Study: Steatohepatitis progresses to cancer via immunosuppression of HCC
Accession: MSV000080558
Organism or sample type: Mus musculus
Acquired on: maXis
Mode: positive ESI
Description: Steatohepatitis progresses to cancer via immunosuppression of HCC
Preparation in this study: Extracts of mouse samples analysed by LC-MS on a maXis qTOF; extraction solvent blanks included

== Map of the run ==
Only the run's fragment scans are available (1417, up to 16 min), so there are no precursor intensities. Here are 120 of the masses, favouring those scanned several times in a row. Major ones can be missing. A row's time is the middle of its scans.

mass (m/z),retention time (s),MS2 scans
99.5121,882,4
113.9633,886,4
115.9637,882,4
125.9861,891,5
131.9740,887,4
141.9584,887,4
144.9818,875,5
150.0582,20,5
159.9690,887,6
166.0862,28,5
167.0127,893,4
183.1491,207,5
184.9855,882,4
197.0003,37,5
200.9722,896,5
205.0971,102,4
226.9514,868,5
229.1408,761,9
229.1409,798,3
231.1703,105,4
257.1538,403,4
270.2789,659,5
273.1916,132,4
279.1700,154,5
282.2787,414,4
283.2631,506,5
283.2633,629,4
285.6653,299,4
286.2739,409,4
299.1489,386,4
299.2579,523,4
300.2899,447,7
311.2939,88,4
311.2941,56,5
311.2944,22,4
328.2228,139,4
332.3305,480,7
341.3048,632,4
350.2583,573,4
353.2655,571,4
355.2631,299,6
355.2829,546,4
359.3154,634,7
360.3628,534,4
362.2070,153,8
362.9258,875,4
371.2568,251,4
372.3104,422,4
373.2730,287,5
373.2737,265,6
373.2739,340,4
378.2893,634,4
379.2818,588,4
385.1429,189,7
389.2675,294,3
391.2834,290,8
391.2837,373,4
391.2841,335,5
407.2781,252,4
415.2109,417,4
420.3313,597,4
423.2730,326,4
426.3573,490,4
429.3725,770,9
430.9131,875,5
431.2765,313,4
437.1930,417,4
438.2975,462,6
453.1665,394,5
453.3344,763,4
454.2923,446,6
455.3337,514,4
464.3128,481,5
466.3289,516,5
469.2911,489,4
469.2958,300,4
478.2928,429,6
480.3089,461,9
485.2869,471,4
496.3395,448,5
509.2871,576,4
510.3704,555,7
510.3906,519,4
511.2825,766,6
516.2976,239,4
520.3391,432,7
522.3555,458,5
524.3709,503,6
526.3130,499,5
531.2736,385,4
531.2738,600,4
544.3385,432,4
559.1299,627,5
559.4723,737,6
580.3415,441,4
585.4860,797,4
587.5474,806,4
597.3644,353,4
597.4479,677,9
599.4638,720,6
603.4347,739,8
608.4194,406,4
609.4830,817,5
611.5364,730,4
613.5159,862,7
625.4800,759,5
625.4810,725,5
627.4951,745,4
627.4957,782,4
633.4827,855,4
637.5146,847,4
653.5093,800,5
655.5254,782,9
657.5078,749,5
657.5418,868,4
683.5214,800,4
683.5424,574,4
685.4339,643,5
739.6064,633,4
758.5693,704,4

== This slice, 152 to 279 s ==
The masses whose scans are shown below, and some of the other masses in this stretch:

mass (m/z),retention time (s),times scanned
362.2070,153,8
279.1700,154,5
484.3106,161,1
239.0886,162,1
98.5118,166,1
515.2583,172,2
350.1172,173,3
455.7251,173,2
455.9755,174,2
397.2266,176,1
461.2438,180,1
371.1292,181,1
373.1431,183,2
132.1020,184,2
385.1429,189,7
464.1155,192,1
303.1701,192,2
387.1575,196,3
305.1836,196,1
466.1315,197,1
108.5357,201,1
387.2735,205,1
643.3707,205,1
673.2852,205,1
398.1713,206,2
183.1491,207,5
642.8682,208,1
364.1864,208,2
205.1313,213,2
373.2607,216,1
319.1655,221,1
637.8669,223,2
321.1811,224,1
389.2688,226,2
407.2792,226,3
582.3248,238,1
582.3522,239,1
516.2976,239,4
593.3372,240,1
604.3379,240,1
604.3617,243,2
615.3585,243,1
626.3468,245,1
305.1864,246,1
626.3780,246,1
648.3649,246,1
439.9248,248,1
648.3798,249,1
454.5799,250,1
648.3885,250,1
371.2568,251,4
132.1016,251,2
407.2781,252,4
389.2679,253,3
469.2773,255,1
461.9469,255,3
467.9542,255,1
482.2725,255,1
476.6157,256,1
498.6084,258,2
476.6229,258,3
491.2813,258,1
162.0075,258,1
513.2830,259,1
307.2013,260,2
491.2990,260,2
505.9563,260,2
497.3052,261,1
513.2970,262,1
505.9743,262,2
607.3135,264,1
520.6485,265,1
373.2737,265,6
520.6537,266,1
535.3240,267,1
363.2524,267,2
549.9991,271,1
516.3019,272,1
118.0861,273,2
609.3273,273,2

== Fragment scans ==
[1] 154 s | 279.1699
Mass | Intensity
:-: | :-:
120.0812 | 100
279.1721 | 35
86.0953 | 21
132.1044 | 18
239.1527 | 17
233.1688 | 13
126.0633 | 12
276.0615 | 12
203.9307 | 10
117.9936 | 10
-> Ion C15H23N2O3+, likely [M+H]+ of C15H22N2O3; structure open.
Annotated peaks: 86.0953 C5H12N+; 120.0812 C8H10N+; 279.1721 C15H23N2O3+ precursor
Possible structures for C15H22N2O3 [M+H]+ (probability): CC(C)CC(NC(=O)C(C)c1ccc(N)cc1)C(=O)O (in silico) 7%; Phenylalanylisoleucine, CCC(C)C(NC(=O)C(N)Cc1ccccc1)C(=O)O 6%; H-Phe-Leu-OH, CC(C)CC(NC(=O)C(N)Cc1ccccc1)C(=O)O 4%; CCC(C)C(NC(=O)C(C)c1ccc(N)cc1)C(=O)O (in silico) 3%; none of these 80%

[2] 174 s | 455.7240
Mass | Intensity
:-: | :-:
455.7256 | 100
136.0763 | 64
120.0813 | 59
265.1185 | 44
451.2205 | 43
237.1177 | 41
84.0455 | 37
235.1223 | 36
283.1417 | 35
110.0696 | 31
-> Small ions: 120.0813 C8H10N+, 84.0455 C4H6NO+. No confident formula. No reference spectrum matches.

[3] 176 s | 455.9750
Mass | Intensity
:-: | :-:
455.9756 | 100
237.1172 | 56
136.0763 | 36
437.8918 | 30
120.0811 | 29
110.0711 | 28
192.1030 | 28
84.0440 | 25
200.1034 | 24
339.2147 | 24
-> Small ions: 120.0811 C8H10N+. No confident formula. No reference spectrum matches.

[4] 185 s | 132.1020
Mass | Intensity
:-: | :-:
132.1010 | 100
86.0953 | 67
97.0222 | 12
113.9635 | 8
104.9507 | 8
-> Ion C6H14NO2+, likely [M+H]+ of C6H13NO2; structure open. Likely class: Carboxylic acids and derivatives.
Annotated peaks: 86.0953 C5H12N+; 132.1010 C6H14NO2+ precursor
Possible structures for C6H13NO2 [M+H]+ (probability): Isoleucine, CCC(C)C(N)C(=O)O 30%; Leucine, CC(C)CC(N)C(=O)O 5%; none of these 65%

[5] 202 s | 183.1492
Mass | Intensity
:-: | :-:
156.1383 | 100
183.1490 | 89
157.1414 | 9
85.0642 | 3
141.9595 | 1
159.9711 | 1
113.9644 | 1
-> Ion C10H19N2O+, likely [M+H]+ of C10H18N2O; structure open.
Annotated peaks: 156.1383 C9H18NO+; 183.1490 C10H19N2O+ precursor

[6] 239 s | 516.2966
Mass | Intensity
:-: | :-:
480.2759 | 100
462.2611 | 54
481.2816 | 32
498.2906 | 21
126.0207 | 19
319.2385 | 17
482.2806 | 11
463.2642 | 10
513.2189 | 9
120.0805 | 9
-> Best ion formula, uncertain: C26H46NO7S+.
Annotated peaks: 120.0805 C8H10N+; 126.0207 C2H8NO3S+; 319.2385 C24H31+; 480.2759 C26H42NO5S+; 498.2906 C26H44NO6S+
Possible structures for C26H45NO7S [M+H]+ (probability): taurohyocholic acid, CC(CCC(=O)NCCS(=O)(=O)O)C1CCC2C3C(O)C(O)C4CC(O)CCC4(C)C3CCC12C 14%; CC(CCC(=O)NCCS(=O)(=O)O)C1CCC2C3(O)CCC4CC(O)CCC4(C)C3CC(O)C12C 5%; none of these 81%

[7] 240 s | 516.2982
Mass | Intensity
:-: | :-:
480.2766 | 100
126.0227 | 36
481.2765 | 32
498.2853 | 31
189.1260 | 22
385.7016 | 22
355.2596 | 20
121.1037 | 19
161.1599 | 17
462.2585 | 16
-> Ion formula C26H46NO7S+; adduct and structure open.
Annotated peaks: 126.0227 C2H8NO3S+; 189.1260 C13H17O+; 355.2596 C24H35O2+; 480.2766 C26H42NO5S+; 498.2853 C26H44NO6S+
Possible structures for C26H45NO7S [M+H]+ (probability): CC(CCC(=O)NCCS(=O)(=O)O)C1CCC2C3(O)CCC4CC(O)CCC4(C)C3CC(O)C12C 7%; taurohyocholic acid, CC(CCC(=O)NCCS(=O)(=O)O)C1CCC2C3C(O)C(O)C4CC(O)CCC4(C)C3CCC12C 7%; none of these 86%

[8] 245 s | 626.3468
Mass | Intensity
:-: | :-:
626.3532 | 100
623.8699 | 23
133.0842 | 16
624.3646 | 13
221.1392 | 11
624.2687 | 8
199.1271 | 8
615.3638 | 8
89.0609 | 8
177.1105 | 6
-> Small ions: 89.0609 C4H9O2+. No confident formula. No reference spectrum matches.

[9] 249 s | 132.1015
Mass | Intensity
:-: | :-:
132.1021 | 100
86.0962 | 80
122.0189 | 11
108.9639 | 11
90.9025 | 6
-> Ion C6H14NO2+, likely [M+H]+ of C6H13NO2; structure open.
Annotated peaks: 86.0962 C5H12N+; 132.1021 C6H14NO2+ precursor

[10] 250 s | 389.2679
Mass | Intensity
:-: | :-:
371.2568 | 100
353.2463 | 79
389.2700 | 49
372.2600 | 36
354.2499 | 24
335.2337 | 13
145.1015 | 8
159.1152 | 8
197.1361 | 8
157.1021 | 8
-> Ion formula C24H37O4+; adduct and structure open. Likely class: Steroids and steroid derivatives.
Annotated peaks: 145.1015 C11H13+; 157.1021 C12H13+; 159.1152 C12H15+; 335.2337 C24H31O+; 353.2463 C24H33O2+; 371.2568 C24H35O3+; 389.2700 C24H37O4+ precursor

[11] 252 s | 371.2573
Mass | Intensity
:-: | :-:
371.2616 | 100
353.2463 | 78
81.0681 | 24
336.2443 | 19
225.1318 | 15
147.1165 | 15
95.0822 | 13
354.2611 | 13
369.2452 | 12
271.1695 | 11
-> Best ion formula, uncertain: C24H35O3+.
Annotated peaks: 81.0681 C6H9+; 147.1165 C11H15+; 271.1695 C18H23O2+; 353.2463 C24H33O2+; 371.2616 C24H35O3+ precursor

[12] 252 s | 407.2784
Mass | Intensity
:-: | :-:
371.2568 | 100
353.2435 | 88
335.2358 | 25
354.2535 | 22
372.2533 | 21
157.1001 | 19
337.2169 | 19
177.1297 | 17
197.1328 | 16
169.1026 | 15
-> Ion formula C24H39O5+; adduct and structure open.
Annotated peaks: 157.1001 C12H13+; 169.1026 C13H13+; 197.1328 C15H17+; 335.2358 C24H31O+; 337.2169 C23H29O2+; 353.2435 C24H33O2+; 371.2568 C24H35O3+

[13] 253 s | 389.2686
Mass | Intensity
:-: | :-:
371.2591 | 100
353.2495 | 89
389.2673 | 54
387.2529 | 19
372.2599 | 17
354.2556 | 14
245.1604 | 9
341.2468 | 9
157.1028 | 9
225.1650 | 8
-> Ion formula C24H37O4+; adduct and structure open.
Annotated peaks: 225.1650 C17H21+; 341.2468 C23H33O2+; 353.2495 C24H33O2+; 371.2591 C24H35O3+; 389.2673 C24H37O4+ precursor

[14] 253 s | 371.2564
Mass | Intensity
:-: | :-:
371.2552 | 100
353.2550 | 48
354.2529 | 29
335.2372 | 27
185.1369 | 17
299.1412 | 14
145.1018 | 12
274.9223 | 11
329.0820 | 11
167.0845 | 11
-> Ion formula C24H35O3+; adduct and structure open. A better scan would help confirm this.

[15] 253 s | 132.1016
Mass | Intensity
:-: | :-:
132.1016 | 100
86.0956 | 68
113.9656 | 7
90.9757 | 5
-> Ion C6H14NO2+, likely [M+H]+ of C6H13NO2; structure open.
Annotated peaks: 86.0956 C5H12N+; 132.1016 C6H14NO2+ precursor

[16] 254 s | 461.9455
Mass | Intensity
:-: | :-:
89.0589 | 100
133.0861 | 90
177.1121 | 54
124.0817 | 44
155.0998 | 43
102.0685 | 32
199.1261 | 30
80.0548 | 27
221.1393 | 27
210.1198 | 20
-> Small ions: 89.0589 C4H9O2+. No confident formula. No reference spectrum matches.

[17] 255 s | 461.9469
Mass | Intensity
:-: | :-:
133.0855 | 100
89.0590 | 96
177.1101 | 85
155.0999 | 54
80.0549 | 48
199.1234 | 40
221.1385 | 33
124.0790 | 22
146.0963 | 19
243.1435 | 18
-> Small ions: 89.0590 C4H9O2+. No confident formula. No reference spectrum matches.

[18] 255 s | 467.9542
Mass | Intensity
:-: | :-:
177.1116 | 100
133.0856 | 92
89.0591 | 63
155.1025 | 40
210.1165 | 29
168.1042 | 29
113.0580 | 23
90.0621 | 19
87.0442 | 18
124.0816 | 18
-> Small ions: 89.0591 C4H9O2+, 87.0442 C4H7O2+. No confident formula. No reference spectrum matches.

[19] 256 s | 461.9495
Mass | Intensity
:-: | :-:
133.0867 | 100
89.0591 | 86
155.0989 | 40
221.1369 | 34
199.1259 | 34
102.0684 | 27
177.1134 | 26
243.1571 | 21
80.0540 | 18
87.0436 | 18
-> Small ions: 89.0591 C4H9O2+, 87.0436 C4H7O2+. No confident formula. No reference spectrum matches.

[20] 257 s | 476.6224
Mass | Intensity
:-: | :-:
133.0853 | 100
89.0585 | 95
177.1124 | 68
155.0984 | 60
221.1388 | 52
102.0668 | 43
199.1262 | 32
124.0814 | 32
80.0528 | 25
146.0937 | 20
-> Small ions: 89.0585 C4H9O2+. No confident formula. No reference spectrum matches.

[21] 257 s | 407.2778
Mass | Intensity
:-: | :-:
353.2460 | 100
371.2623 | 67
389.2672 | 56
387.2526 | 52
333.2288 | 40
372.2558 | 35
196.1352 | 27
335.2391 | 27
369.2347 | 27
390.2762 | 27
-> Ion formula C24H39O5+; adduct and structure open. Much of the strong signal is not assigned to this ion.

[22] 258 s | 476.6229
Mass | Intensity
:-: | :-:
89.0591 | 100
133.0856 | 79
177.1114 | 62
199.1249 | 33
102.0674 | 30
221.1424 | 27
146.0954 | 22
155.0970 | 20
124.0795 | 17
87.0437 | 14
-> Small ions: 89.0591 C4H9O2+, 87.0437 C4H7O2+. No confident formula. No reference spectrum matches.

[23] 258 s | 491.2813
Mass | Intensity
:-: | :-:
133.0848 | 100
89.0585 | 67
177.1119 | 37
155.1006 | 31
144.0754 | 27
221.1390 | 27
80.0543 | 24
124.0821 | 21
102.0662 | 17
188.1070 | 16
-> Small ions: 89.0585 C4H9O2+. No confident formula. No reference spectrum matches.

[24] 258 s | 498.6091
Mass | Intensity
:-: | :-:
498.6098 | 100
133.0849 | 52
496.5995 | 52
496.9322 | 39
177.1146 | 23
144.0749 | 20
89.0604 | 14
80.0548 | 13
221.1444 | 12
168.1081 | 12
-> Small ions: 144.0749 C5H10N3O2+, 89.0604 C4H9O2+. No confident formula. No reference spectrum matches.

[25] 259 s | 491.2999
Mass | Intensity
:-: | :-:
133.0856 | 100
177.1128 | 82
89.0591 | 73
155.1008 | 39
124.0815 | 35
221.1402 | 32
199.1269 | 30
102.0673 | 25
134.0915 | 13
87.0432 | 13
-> Small ions: 89.0591 C4H9O2+, 87.0432 C4H7O2+. No confident formula. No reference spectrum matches.

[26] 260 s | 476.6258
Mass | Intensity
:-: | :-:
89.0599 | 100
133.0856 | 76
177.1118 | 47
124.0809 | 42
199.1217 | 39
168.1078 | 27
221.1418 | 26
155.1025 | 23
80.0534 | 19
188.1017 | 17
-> Small ions: 89.0599 C4H9O2+. No confident formula. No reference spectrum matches.

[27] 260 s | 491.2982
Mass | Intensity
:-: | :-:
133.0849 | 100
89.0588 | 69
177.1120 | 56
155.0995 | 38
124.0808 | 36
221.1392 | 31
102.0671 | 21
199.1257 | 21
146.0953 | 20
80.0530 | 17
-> Small ions: 89.0588 C4H9O2+. No confident formula. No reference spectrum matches.

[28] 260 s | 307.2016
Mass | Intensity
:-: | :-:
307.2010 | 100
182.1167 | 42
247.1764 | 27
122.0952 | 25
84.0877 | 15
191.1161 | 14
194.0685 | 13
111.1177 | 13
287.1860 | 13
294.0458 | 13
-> Best ion formula, uncertain: C17H27N2O3+. A better scan would help confirm this.

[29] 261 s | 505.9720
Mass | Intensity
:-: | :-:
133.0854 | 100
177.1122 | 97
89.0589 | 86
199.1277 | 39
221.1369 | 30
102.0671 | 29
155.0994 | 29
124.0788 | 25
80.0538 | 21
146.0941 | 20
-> Small ions: 89.0589 C4H9O2+. No confident formula. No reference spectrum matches.

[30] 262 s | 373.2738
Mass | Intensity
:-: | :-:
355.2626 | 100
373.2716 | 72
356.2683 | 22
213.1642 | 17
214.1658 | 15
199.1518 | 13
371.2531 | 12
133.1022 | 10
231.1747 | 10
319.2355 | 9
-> Ion formula C24H37O3+; adduct and structure open.
Annotated peaks: 133.1022 C10H13+; 213.1642 C16H21+; 231.1747 C16H23O+; 355.2626 C24H35O2+; 373.2716 C24H37O3+ precursor

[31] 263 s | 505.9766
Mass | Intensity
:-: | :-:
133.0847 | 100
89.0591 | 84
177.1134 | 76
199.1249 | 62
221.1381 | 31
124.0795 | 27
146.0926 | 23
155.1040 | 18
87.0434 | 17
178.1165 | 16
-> Small ions: 89.0591 C4H9O2+, 87.0434 C4H7O2+. No confident formula. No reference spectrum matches.

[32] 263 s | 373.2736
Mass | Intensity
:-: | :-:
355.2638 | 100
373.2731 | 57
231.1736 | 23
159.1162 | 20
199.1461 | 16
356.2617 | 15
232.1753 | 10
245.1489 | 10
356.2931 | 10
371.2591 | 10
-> Ion formula C24H37O3+; adduct and structure open.
Annotated peaks: 159.1162 C12H15+; 199.1461 C15H19+; 231.1736 C16H23O+; 355.2638 C24H35O2+; 373.2731 C24H37O3+ precursor

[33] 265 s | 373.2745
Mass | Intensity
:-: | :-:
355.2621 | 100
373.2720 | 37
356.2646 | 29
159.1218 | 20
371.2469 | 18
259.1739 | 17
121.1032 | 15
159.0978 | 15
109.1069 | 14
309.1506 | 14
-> Best ion formula, uncertain: C24H37O3+. Much of the strong signal is not assigned to this ion.

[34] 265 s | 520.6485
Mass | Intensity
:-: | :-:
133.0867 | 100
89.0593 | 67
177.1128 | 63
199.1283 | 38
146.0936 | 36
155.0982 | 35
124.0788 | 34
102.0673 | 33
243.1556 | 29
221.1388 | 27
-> Small ions: 89.0593 C4H9O2+. No confident formula. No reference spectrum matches.

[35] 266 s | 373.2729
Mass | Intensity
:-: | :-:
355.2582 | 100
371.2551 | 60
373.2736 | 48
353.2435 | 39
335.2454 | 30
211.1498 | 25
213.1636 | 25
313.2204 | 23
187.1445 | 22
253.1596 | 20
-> Ion formula C24H37O3+; adduct and structure open. A better scan would help confirm this. Much of the strong signal is not assigned to this ion.

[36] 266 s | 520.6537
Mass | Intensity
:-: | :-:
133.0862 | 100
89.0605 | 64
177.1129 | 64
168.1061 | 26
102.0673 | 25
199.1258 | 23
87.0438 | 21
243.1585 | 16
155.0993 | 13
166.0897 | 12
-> Small ions: 89.0605 C4H9O2+, 87.0438 C4H7O2+. No confident formula. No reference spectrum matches.

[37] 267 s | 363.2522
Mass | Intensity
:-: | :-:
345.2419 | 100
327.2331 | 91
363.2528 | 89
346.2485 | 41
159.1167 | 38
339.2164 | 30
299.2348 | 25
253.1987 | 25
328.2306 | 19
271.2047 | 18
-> Ion formula C22H35O4+; adduct and structure open.
Annotated peaks: 159.1167 C12H15+; 271.2047 C19H27O+; 299.2348 C21H31O+; 327.2331 C22H31O2+; 345.2419 C22H33O3+; 363.2528 C22H35O4+ precursor

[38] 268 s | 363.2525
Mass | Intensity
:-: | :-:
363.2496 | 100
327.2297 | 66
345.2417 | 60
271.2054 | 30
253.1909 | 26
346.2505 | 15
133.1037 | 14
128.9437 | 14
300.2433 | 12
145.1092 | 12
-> Best ion formula, uncertain: C22H35O4+.
Annotated peaks: 271.2054 C19H27O+; 327.2297 C22H31O2+; 345.2417 C22H33O3+; 363.2496 C22H35O4+ precursor

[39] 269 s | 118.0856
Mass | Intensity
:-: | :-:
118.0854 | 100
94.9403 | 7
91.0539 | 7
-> Best ion formula, uncertain: C5H12NO2+. A better scan would help confirm this.

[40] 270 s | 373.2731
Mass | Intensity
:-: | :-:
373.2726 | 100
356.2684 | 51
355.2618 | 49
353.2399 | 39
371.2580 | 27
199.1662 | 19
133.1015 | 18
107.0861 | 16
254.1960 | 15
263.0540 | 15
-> Best ion formula, uncertain: C24H37O3+.

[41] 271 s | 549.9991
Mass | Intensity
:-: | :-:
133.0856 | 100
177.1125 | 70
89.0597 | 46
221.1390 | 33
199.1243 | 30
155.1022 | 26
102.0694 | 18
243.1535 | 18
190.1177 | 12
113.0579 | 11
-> Small ions: 89.0597 C4H9O2+. No confident formula. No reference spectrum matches.

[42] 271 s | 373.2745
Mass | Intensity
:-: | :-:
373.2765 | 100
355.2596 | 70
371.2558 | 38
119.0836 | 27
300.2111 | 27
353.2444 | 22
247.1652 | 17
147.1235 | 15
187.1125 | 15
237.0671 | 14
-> Best ion formula, uncertain: C24H37O3+.

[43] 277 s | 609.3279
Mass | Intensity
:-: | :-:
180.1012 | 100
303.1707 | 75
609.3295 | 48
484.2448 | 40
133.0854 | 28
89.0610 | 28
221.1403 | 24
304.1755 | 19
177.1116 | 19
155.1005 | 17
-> Ion C33H45N4O7+, likely [M+H]+ of C33H44N4O7; structure open. A better scan would help confirm this.
Annotated peaks: 180.1012 C10H14NO2+; 609.3295 C33H45N4O7+ precursor
Possible structures for C33H44N4O7 [M+H]+ (probability): CCC1=C(C)C(Cc2[nH]c(Cc3[nH]c(CC4NC(=O)C(C)=C4CCO)c(C)c3CCC(=O)O)c(CCC(=O)O)c2C)NC1=O 25%; CC=C1C(=O)NC(Cc2[nH]c(Cc3[nH]c(=CC4NC(=O)C(C)C4CC)c(=CO)c3CCC(=O)O)c(CCC(=O)O)c2C)C1C 3%; CCC1C(=O)NC(Cc2[nH]c(Cc3[nH]c(C=C4NC(=O)C(C)C4CC)c(C)c3CCC(=O)O)c(CCC(=O)O)c2C)C1=CO 3%; none of these 69%

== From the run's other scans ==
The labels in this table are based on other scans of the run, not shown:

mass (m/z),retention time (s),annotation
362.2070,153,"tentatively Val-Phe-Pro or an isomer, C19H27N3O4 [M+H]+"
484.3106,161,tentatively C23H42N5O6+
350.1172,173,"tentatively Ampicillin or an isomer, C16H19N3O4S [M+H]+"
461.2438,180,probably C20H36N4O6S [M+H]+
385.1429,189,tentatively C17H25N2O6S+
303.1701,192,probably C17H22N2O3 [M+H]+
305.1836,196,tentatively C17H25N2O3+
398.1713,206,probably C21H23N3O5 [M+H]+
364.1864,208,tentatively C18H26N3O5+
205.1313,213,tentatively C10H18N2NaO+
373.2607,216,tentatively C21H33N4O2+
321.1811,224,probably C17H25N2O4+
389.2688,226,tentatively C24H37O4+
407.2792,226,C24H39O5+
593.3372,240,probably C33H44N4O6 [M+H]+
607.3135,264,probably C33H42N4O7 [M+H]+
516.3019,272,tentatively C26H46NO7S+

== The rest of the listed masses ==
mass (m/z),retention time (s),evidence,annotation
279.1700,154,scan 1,probably C15H22N2O3 [M+H]+
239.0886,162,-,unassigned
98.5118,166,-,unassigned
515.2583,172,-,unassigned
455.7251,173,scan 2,unassigned
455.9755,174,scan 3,unassigned
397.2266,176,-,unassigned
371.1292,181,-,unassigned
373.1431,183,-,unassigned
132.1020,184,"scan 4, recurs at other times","probably C6H13NO2 [M+H]+ (perhaps background, or a peak's tail)"
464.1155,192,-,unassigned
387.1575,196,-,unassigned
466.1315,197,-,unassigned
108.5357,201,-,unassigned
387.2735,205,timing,probably [2M+Na]+ of the molecule that gives 183.1491 (C10H18N2O)
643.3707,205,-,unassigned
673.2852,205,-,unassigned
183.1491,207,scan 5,probably C10H18N2O [M+H]+
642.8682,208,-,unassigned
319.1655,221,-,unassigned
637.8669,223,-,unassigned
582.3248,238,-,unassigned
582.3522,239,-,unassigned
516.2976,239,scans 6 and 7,tentatively C26H46NO7S+
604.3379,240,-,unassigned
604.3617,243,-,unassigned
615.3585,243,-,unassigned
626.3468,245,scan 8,unassigned
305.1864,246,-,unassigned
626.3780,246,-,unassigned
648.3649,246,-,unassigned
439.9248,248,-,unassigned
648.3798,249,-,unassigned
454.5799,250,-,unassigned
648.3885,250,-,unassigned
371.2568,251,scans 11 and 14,tentatively C24H35O3+
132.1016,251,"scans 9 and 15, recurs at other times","probably C6H13NO2 [M+H]+ (perhaps background, or a peak's tail)"
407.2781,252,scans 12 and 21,C24H39O5+
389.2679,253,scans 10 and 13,C24H37O4+
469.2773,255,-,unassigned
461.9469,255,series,"probably an ethoxylated polymer, one of a series 44.026 Da apart in neutral mass"
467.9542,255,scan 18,unassigned
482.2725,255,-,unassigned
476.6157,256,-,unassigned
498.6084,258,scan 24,unassigned
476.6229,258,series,"probably an ethoxylated polymer, one of a series 44.026 Da apart in neutral mass"
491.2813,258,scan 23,unassigned
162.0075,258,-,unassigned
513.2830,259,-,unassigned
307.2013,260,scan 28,tentatively C17H27N2O3+
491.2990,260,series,"probably an ethoxylated polymer, one of a series 44.026 Da apart in neutral mass"
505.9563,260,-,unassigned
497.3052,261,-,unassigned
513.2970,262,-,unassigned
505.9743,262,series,"probably an ethoxylated polymer, one of a series 44.026 Da apart in neutral mass"
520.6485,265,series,"probably an ethoxylated polymer, one of a series 44.026 Da apart in neutral mass"
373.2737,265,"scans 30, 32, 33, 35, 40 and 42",C24H37O3+
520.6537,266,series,"probably an ethoxylated polymer, one of a series 44.026 Da apart in neutral mass"
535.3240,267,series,"probably an ethoxylated polymer, one of a series 44.026 Da apart in neutral mass"
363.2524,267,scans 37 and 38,C22H35O4+
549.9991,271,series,"probably an ethoxylated polymer, one of a series 44.026 Da apart in neutral mass"
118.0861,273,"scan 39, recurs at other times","tentatively C5H12NO2+ (perhaps background, or a peak's tail)"
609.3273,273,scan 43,probably C33H44N4O7 [M+H]+

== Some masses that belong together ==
- At 207 s, 2 masses probably come from one molecule, C10H18N2O: 183.1491 [M+H]+ and 387.2735 [2M+Na]+.